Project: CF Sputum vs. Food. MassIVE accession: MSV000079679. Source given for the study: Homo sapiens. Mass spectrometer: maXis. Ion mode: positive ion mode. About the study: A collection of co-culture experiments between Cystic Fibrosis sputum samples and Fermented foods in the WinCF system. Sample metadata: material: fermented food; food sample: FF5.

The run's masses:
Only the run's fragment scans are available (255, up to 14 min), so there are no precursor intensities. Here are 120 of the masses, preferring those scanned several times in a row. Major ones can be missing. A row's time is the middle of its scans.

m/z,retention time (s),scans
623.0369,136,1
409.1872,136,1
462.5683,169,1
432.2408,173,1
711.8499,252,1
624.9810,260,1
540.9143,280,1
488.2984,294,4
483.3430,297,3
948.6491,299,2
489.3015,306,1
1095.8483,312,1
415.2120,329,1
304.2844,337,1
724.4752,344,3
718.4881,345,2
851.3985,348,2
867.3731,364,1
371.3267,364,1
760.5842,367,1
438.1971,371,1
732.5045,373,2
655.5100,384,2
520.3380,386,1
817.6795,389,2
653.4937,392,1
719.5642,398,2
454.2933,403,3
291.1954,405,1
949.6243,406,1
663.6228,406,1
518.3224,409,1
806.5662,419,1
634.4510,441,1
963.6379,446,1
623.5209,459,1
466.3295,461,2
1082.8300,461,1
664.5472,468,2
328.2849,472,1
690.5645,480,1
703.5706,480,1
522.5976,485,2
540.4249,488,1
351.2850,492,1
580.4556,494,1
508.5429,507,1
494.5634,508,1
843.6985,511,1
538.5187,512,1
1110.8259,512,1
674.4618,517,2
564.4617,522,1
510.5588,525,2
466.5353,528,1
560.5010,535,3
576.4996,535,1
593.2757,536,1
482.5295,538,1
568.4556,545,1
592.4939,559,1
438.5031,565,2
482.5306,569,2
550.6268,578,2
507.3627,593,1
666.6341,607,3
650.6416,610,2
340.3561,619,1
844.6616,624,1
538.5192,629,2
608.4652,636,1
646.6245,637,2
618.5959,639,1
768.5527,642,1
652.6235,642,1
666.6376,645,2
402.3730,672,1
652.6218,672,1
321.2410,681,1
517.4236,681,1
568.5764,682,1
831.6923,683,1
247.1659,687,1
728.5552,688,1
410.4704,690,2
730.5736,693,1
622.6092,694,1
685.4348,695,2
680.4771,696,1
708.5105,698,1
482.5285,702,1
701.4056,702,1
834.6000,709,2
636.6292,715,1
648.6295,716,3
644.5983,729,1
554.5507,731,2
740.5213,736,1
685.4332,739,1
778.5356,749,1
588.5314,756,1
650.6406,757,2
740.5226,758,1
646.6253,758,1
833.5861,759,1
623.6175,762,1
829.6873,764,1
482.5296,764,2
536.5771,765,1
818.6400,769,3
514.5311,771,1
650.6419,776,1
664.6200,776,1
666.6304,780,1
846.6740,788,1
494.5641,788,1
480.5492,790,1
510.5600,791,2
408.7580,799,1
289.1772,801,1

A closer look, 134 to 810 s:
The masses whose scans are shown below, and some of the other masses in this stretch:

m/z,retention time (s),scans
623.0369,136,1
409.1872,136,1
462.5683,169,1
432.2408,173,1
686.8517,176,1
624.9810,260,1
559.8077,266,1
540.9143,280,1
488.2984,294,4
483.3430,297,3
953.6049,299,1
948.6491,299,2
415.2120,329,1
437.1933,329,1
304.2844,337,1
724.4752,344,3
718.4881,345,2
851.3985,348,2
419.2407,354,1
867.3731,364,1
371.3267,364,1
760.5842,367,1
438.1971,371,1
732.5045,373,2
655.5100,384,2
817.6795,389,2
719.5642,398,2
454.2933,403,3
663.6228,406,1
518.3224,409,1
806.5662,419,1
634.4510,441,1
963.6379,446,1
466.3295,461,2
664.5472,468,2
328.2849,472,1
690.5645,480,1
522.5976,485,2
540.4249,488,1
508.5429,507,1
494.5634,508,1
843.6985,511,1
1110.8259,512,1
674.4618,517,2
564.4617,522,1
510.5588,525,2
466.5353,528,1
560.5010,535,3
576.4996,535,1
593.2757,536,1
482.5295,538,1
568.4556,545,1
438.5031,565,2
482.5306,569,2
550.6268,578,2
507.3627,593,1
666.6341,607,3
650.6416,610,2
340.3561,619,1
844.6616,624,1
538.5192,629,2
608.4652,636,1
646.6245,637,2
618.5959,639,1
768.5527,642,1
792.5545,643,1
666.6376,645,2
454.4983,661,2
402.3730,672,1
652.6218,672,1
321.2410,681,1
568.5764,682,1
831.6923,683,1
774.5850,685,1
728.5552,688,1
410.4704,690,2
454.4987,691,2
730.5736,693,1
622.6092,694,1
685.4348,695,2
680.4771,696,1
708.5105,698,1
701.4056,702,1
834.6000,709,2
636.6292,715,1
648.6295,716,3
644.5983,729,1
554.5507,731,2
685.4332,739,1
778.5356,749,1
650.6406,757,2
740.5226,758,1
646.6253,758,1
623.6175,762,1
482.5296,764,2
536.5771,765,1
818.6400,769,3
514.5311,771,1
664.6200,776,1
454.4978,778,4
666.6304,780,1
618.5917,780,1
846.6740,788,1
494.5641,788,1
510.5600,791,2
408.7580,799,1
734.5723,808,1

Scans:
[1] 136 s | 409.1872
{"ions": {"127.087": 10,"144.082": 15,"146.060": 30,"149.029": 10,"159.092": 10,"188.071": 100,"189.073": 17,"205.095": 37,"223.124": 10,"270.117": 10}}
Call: Assigned ions: 223.124 C15H15N2+, 188.071 C11H10NO2+, 159.092 C10H11N2+, 146.060 C9H8NO+, 144.082 C10H10N+, 127.087 C6H11N2O+. Ion C22H25N4O4+, likely [M+H]+ of C22H24N4O4; structure open. Confidence 0.91.

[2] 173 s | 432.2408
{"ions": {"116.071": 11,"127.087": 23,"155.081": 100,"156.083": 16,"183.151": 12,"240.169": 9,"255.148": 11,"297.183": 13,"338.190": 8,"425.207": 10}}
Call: Fragments with one fitting formula: 116.071 C5H10NO2+.

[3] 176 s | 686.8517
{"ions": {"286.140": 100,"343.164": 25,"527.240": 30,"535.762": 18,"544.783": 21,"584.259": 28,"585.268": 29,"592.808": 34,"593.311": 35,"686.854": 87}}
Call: No confident match or formula.

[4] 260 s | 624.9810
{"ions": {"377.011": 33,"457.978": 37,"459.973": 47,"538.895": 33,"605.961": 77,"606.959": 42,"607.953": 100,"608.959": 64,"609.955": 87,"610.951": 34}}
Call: Reads as inorganic or metal-containing ion. Confidence 0.65.

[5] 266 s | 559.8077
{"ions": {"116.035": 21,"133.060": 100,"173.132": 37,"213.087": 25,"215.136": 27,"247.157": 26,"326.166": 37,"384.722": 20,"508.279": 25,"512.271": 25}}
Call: Fragments with one fitting formula: 173.132 C13H17+, 116.035 C4H6NO3+.

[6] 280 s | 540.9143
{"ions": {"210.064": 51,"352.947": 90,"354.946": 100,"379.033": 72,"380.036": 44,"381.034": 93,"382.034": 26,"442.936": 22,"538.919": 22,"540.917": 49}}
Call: Unassigned.

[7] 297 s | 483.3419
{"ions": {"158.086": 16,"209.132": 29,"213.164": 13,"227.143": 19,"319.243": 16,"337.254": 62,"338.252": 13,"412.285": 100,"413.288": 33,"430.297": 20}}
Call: Assigned ions: 430.297 C26H40NO4+, 412.285 C26H38NO3+, 337.254 C24H33O+, 319.243 C24H31+, 227.143 C16H19O+, 209.132 C16H17+. C26H43NO6, [M+NH4]+: glycocholic acid or an isomer (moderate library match). C1CC(O)CC2CC(O)C3C(CC(O)C4(C)C(C(C)CCC(O)=NCC(=O)O)CCC34)C12C

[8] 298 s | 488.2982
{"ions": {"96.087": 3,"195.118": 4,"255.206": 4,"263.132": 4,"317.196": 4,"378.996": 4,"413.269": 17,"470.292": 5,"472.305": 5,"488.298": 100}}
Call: Elutes with scan 7, and together they fit one molecule, C26H43NO6, as [M+NH4]+ there and [M+Na]+ here. Peaks explained: 413.269 C26H37O4+, 317.196 C16H29O6+, 195.118 C15H15+. [M+Na]+ of C26H43NO6; a weak lead is glycocholic acid, CC(CCC(=O)NCC(=O)O)C1CCC2C3C(O)CC4CC(O)CCC4(C)C3CC(O)C12C or something close to it.

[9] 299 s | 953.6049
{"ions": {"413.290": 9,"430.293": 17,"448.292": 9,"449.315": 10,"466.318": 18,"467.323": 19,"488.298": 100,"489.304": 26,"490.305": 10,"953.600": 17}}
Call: Elutes with scan 7, and together they fit one molecule, C26H43NO6, as [M+NH4]+ there and [2M+Na]+ here. So this ion is probably C52H86N2NaO12+.

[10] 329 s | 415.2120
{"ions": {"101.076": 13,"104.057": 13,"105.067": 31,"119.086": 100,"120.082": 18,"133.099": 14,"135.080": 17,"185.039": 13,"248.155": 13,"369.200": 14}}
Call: Fragments with one fitting formula: 120.082 C8H10N+, 119.086 C9H11+.

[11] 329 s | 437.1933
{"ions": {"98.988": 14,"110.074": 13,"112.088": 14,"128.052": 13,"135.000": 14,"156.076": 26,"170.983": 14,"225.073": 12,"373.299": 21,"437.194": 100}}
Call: Tentative composition C24H30NaO6+. A better scan would help confirm this.

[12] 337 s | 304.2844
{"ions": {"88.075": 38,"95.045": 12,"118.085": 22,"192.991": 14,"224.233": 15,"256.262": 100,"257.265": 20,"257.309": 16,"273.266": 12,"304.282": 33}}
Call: Tentative composition C17H38NO3+.

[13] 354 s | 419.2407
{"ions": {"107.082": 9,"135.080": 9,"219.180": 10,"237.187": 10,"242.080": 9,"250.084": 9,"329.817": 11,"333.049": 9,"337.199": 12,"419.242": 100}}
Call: Tentative composition C22H36NaO6+. Another ion of the same compound would help confirm this.

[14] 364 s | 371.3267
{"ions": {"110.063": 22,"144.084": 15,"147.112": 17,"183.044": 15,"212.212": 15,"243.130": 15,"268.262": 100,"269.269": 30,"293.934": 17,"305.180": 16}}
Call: Composition C21H43N2O3+; not identified further. A better scan would help confirm this. Some main peaks are unassigned, so the spectrum may be mixed.

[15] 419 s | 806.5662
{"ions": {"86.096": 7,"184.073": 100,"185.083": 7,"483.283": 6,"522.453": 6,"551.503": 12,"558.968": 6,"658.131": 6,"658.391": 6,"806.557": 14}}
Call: PC 38:6, C46H80NO8P, [M+H]+; phosphatidylcholine by its class-specific fragments. Only the total of carbons and double bonds is known.

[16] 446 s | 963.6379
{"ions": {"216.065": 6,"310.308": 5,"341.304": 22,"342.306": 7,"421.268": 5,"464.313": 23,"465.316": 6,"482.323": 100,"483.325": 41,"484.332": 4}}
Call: Assigned product ions: 464.313 C23H47NO6P+, 341.304 C21H41O3+, 216.065 C12H10NO3+. Composition C46H97N2O14P2+; not identified further. Confidence 0.95.

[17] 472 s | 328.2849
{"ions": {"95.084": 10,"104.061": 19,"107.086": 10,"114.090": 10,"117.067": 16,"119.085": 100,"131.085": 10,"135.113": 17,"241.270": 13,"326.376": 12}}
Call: Assigned ions: 119.085 C9H11+, 107.086 C8H11+. Composition C19H38NO3+; not identified further. Confidence 0.94.

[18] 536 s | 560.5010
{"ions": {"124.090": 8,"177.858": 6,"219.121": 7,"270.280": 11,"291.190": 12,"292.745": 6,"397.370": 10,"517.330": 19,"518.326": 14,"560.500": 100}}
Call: Tentative composition C34H67NNaO3+. Another ion of the same compound would help confirm this.

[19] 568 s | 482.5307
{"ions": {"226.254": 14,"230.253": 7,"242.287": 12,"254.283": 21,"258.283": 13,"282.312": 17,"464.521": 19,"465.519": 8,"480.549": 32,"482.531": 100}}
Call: Tentative composition C32H68NO+. A better scan would help confirm this.

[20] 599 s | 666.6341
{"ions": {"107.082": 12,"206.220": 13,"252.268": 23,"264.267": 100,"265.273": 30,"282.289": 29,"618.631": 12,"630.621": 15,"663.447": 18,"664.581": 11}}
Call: Neutral losses: CH4S to 618.631. Fragments with one fitting formula: 107.082 C3H11N2O2+.

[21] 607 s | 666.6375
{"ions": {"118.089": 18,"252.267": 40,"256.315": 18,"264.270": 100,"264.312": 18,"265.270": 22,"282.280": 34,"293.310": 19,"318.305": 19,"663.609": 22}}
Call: A weak lead: Cer 42:1;O3, C42H83NO4, [M+H]+. Some main peaks are unassigned, so the spectrum may be mixed.

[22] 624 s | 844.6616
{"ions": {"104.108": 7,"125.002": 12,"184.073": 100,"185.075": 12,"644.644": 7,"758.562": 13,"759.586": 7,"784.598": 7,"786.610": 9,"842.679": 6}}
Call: Tentative composition C51H91NO6P+.

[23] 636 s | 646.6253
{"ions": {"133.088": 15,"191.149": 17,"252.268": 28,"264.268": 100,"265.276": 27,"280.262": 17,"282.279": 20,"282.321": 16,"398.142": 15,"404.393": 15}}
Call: Unknown.

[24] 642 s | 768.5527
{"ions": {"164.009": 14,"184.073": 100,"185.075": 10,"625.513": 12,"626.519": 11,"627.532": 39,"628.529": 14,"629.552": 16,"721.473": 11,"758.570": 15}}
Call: Composition C43H79NO8P+; not identified further. Confidence 0.98. Class: Glycerophospholipids.

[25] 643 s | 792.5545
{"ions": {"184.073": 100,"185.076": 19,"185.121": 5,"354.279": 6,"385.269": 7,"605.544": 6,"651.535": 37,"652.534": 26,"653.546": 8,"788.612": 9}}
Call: Composition C45H79NO8P+; not identified further. Confidence 0.97. Class: Glycerophospholipids.

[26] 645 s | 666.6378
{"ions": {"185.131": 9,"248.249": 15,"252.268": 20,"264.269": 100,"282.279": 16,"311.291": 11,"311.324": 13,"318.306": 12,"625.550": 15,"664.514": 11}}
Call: Probably Cer 42:1;O3, C42H83NO4, as [M+H]+. Confidence 0.75.

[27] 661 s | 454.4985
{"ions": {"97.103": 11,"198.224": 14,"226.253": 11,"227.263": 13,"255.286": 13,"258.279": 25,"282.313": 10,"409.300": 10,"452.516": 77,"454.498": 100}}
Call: Tentative composition C30H64NO+. A better scan would help confirm this.

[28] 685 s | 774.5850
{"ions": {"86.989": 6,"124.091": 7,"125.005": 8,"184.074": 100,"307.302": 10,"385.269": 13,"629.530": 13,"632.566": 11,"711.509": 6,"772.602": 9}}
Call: Unknown.

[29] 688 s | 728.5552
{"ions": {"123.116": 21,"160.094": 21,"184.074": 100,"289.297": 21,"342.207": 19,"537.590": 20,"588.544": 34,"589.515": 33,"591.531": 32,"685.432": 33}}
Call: Level 4: C41H79NO7P+.

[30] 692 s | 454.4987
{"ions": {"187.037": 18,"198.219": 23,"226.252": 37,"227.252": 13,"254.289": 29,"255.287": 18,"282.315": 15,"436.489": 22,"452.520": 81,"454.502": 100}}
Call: Tentative composition C30H64NO+. A better scan would help confirm this. Some main peaks are unassigned, so the spectrum may be mixed.

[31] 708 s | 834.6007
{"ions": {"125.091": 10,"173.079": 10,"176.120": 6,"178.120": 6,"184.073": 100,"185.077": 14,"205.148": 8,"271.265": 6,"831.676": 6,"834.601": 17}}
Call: Probably PC 40:6, C48H84NO8P, as [M+H]+. Confidence 0.89.

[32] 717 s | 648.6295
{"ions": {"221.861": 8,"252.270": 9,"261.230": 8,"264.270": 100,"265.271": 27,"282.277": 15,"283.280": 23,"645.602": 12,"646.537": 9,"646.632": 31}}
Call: Ion C42H82NO3+, likely [M+H]+ of C42H81NO3; structure open.

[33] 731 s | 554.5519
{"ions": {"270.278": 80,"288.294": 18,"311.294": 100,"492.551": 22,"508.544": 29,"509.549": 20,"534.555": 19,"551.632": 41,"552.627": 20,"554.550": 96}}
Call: Tentative composition C35H72NO3+.

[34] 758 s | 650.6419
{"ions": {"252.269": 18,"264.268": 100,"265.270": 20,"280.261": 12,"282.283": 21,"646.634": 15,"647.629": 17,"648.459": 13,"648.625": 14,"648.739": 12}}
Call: Assigned product ions: 264.268 C18H34N+, 252.269 C17H34N+. A weak lead: Cer 42:1;O2, C42H83NO3, [M+H]+.

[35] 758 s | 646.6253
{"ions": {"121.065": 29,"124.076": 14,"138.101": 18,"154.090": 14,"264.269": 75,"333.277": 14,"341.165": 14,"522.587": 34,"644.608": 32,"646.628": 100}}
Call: Tentative formulas, best first: C41H80N3O2+ 0.40. Fragments with one fitting formula: 124.076 C7H10NO+.

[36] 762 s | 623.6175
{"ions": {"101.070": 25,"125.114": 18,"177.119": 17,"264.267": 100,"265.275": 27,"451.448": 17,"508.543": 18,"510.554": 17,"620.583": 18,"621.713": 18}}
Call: Tentative composition C40H80NO3+. What was isolated is the M+1 isotope of that ion.

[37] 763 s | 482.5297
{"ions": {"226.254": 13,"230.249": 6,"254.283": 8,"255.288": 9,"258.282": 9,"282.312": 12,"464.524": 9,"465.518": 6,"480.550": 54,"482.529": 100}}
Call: Composition C32H68NO+; not identified further. A better scan would help confirm this.

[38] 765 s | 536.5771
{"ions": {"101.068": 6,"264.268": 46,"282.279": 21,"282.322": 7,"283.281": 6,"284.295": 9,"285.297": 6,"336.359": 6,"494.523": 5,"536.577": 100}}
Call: Fragment formulas: 282.279 C18H36NO+, 264.268 C18H34N+. Tentative composition C36H74NO+. Confidence 0.81.

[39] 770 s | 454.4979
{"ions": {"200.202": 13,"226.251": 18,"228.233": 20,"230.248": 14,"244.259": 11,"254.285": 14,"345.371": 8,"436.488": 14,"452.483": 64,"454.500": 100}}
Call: Peaks explained: 436.488 C30H62N+, 254.285 C17H36N+, 230.248 C14H32NO+, 228.233 C14H30NO+, 200.202 C12H26NO+. Tentative composition C30H64NO+.

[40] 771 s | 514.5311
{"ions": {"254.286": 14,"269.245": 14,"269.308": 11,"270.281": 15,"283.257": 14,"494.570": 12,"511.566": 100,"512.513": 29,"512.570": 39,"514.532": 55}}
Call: Unassigned.

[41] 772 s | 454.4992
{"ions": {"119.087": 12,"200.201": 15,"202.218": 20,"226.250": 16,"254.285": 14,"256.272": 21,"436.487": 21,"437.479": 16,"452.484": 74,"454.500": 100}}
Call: Tentative composition C30H64NO+.

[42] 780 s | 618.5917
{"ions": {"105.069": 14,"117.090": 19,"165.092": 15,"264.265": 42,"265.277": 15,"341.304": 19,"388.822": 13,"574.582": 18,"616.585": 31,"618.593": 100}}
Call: Fragments with one fitting formula: 165.092 C10H13O2+.

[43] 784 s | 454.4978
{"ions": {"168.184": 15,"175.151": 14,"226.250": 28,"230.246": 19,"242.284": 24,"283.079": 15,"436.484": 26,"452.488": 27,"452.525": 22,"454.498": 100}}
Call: Tentative composition C30H64NO+. Some main peaks are unassigned, so the spectrum may be mixed.

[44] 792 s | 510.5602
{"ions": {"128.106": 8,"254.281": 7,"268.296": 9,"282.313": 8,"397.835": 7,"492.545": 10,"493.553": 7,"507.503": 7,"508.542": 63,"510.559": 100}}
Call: Tentative composition C34H72NO+. A better scan would help confirm this.

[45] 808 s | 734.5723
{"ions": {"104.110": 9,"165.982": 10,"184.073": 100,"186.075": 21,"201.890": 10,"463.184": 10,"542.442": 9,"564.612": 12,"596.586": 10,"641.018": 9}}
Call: PC 32:0, C40H80NO8P, [M+H]+; phosphatidylcholine by its class-specific fragments.

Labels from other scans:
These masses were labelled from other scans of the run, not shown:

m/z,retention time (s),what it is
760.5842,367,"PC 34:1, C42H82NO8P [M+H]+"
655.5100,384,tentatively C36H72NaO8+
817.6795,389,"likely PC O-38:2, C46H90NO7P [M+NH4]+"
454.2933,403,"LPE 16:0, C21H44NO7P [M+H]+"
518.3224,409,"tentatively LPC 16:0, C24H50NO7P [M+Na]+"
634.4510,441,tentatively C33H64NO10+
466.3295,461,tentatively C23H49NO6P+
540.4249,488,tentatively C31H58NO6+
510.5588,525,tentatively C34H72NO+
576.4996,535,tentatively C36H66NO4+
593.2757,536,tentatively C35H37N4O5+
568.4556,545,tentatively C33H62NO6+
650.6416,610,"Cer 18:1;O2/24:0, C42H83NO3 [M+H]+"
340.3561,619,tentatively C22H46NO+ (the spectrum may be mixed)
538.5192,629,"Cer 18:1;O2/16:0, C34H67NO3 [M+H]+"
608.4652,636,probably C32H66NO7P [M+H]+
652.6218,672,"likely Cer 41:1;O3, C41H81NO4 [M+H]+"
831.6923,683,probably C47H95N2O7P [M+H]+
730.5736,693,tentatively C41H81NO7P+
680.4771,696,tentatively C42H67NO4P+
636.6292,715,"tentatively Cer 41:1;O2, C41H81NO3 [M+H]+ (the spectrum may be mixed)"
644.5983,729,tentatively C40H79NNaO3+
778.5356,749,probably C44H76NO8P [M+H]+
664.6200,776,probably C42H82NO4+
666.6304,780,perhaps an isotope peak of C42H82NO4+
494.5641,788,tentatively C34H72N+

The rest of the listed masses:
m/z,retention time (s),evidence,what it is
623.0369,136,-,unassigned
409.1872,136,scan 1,probably C22H24N4O4 [M+H]+
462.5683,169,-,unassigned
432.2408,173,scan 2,unassigned
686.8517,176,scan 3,unassigned
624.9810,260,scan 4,probably an inorganic or metal-containing ion
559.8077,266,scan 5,unassigned
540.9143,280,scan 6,unassigned
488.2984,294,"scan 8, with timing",probably [M+Na]+ of the molecule that gives 483.3430 (tentatively glycocholic acid or an isomer)
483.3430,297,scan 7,"tentatively glycocholic acid or an isomer, C26H43NO6 [M+NH4]+"
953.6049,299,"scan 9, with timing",probably [2M+Na]+ of the molecule that gives 483.3430 (tentatively glycocholic acid or an isomer)
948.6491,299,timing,probably [2M+NH4]+ of the molecule that gives 483.3430 (tentatively glycocholic acid or an isomer)
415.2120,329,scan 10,unassigned
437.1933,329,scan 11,tentatively C24H30NaO6+
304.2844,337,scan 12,tentatively C17H38NO3+
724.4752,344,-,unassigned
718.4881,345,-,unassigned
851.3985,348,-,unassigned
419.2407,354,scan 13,tentatively C22H36NaO6+
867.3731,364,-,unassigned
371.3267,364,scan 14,probably C21H43N2O3+ (the spectrum may be mixed)
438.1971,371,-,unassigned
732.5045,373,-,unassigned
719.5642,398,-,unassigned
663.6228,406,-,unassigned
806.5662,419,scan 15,"PC 38:6, C46H80NO8P [M+H]+"
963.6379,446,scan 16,C46H97N2O14P2+
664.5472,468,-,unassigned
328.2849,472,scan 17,C19H38NO3+
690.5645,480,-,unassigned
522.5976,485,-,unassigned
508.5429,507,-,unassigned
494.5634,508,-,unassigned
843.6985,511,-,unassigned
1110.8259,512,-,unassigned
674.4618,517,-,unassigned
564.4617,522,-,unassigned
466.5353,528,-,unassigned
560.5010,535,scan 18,tentatively C34H67NNaO3+
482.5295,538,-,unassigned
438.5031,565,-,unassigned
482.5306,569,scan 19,tentatively C32H68NO+
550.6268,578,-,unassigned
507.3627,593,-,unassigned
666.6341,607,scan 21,"tentatively Cer 42:1;O3, C42H83NO4 [M+H]+ (the spectrum may be mixed)"
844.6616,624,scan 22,tentatively C51H91NO6P+
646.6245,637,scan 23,unassigned
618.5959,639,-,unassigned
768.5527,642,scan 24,C43H79NO8P+
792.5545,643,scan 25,C45H79NO8P+
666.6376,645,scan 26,"likely Cer 42:1;O3, C42H83NO4 [M+H]+"
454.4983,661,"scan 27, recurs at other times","tentatively C30H64NO+ (perhaps background, or a peak's tail)"
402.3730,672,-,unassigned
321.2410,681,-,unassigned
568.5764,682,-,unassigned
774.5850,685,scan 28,unassigned
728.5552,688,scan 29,C41H79NO7P+
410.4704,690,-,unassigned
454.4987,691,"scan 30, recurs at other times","tentatively C30H64NO+ (the spectrum may be mixed) (perhaps background, or a peak's tail)"
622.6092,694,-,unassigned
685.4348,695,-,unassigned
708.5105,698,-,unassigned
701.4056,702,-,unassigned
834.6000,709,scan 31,"likely PC 40:6, C48H84NO8P [M+H]+"
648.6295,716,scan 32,probably C42H81NO3 [M+H]+
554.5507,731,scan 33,tentatively C35H72NO3+
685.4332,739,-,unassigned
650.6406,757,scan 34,"tentatively Cer 42:1;O2, C42H83NO3 [M+H]+"
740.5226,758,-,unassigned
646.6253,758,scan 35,unassigned
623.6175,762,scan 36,perhaps an isotope peak of C40H80NO3+
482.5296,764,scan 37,probably C32H68NO+
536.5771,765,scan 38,tentatively C36H74NO+
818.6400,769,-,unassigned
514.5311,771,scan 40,unassigned
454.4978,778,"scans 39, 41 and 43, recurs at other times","tentatively C30H64NO+ (perhaps background, or a peak's tail)"
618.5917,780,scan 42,unassigned
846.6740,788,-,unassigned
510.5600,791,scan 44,tentatively C34H72NO+
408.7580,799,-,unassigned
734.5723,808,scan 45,"PC 32:0, C40H80NO8P [M+H]+"

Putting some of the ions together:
- At 297 s, 4 masses probably come from one molecule, tentatively glycocholic acid or an isomer (C26H43NO6): 483.3430 [M+NH4]+, 488.2984 [M+Na]+, 953.6049 [2M+Na]+ and 948.6491 [2M+NH4]+.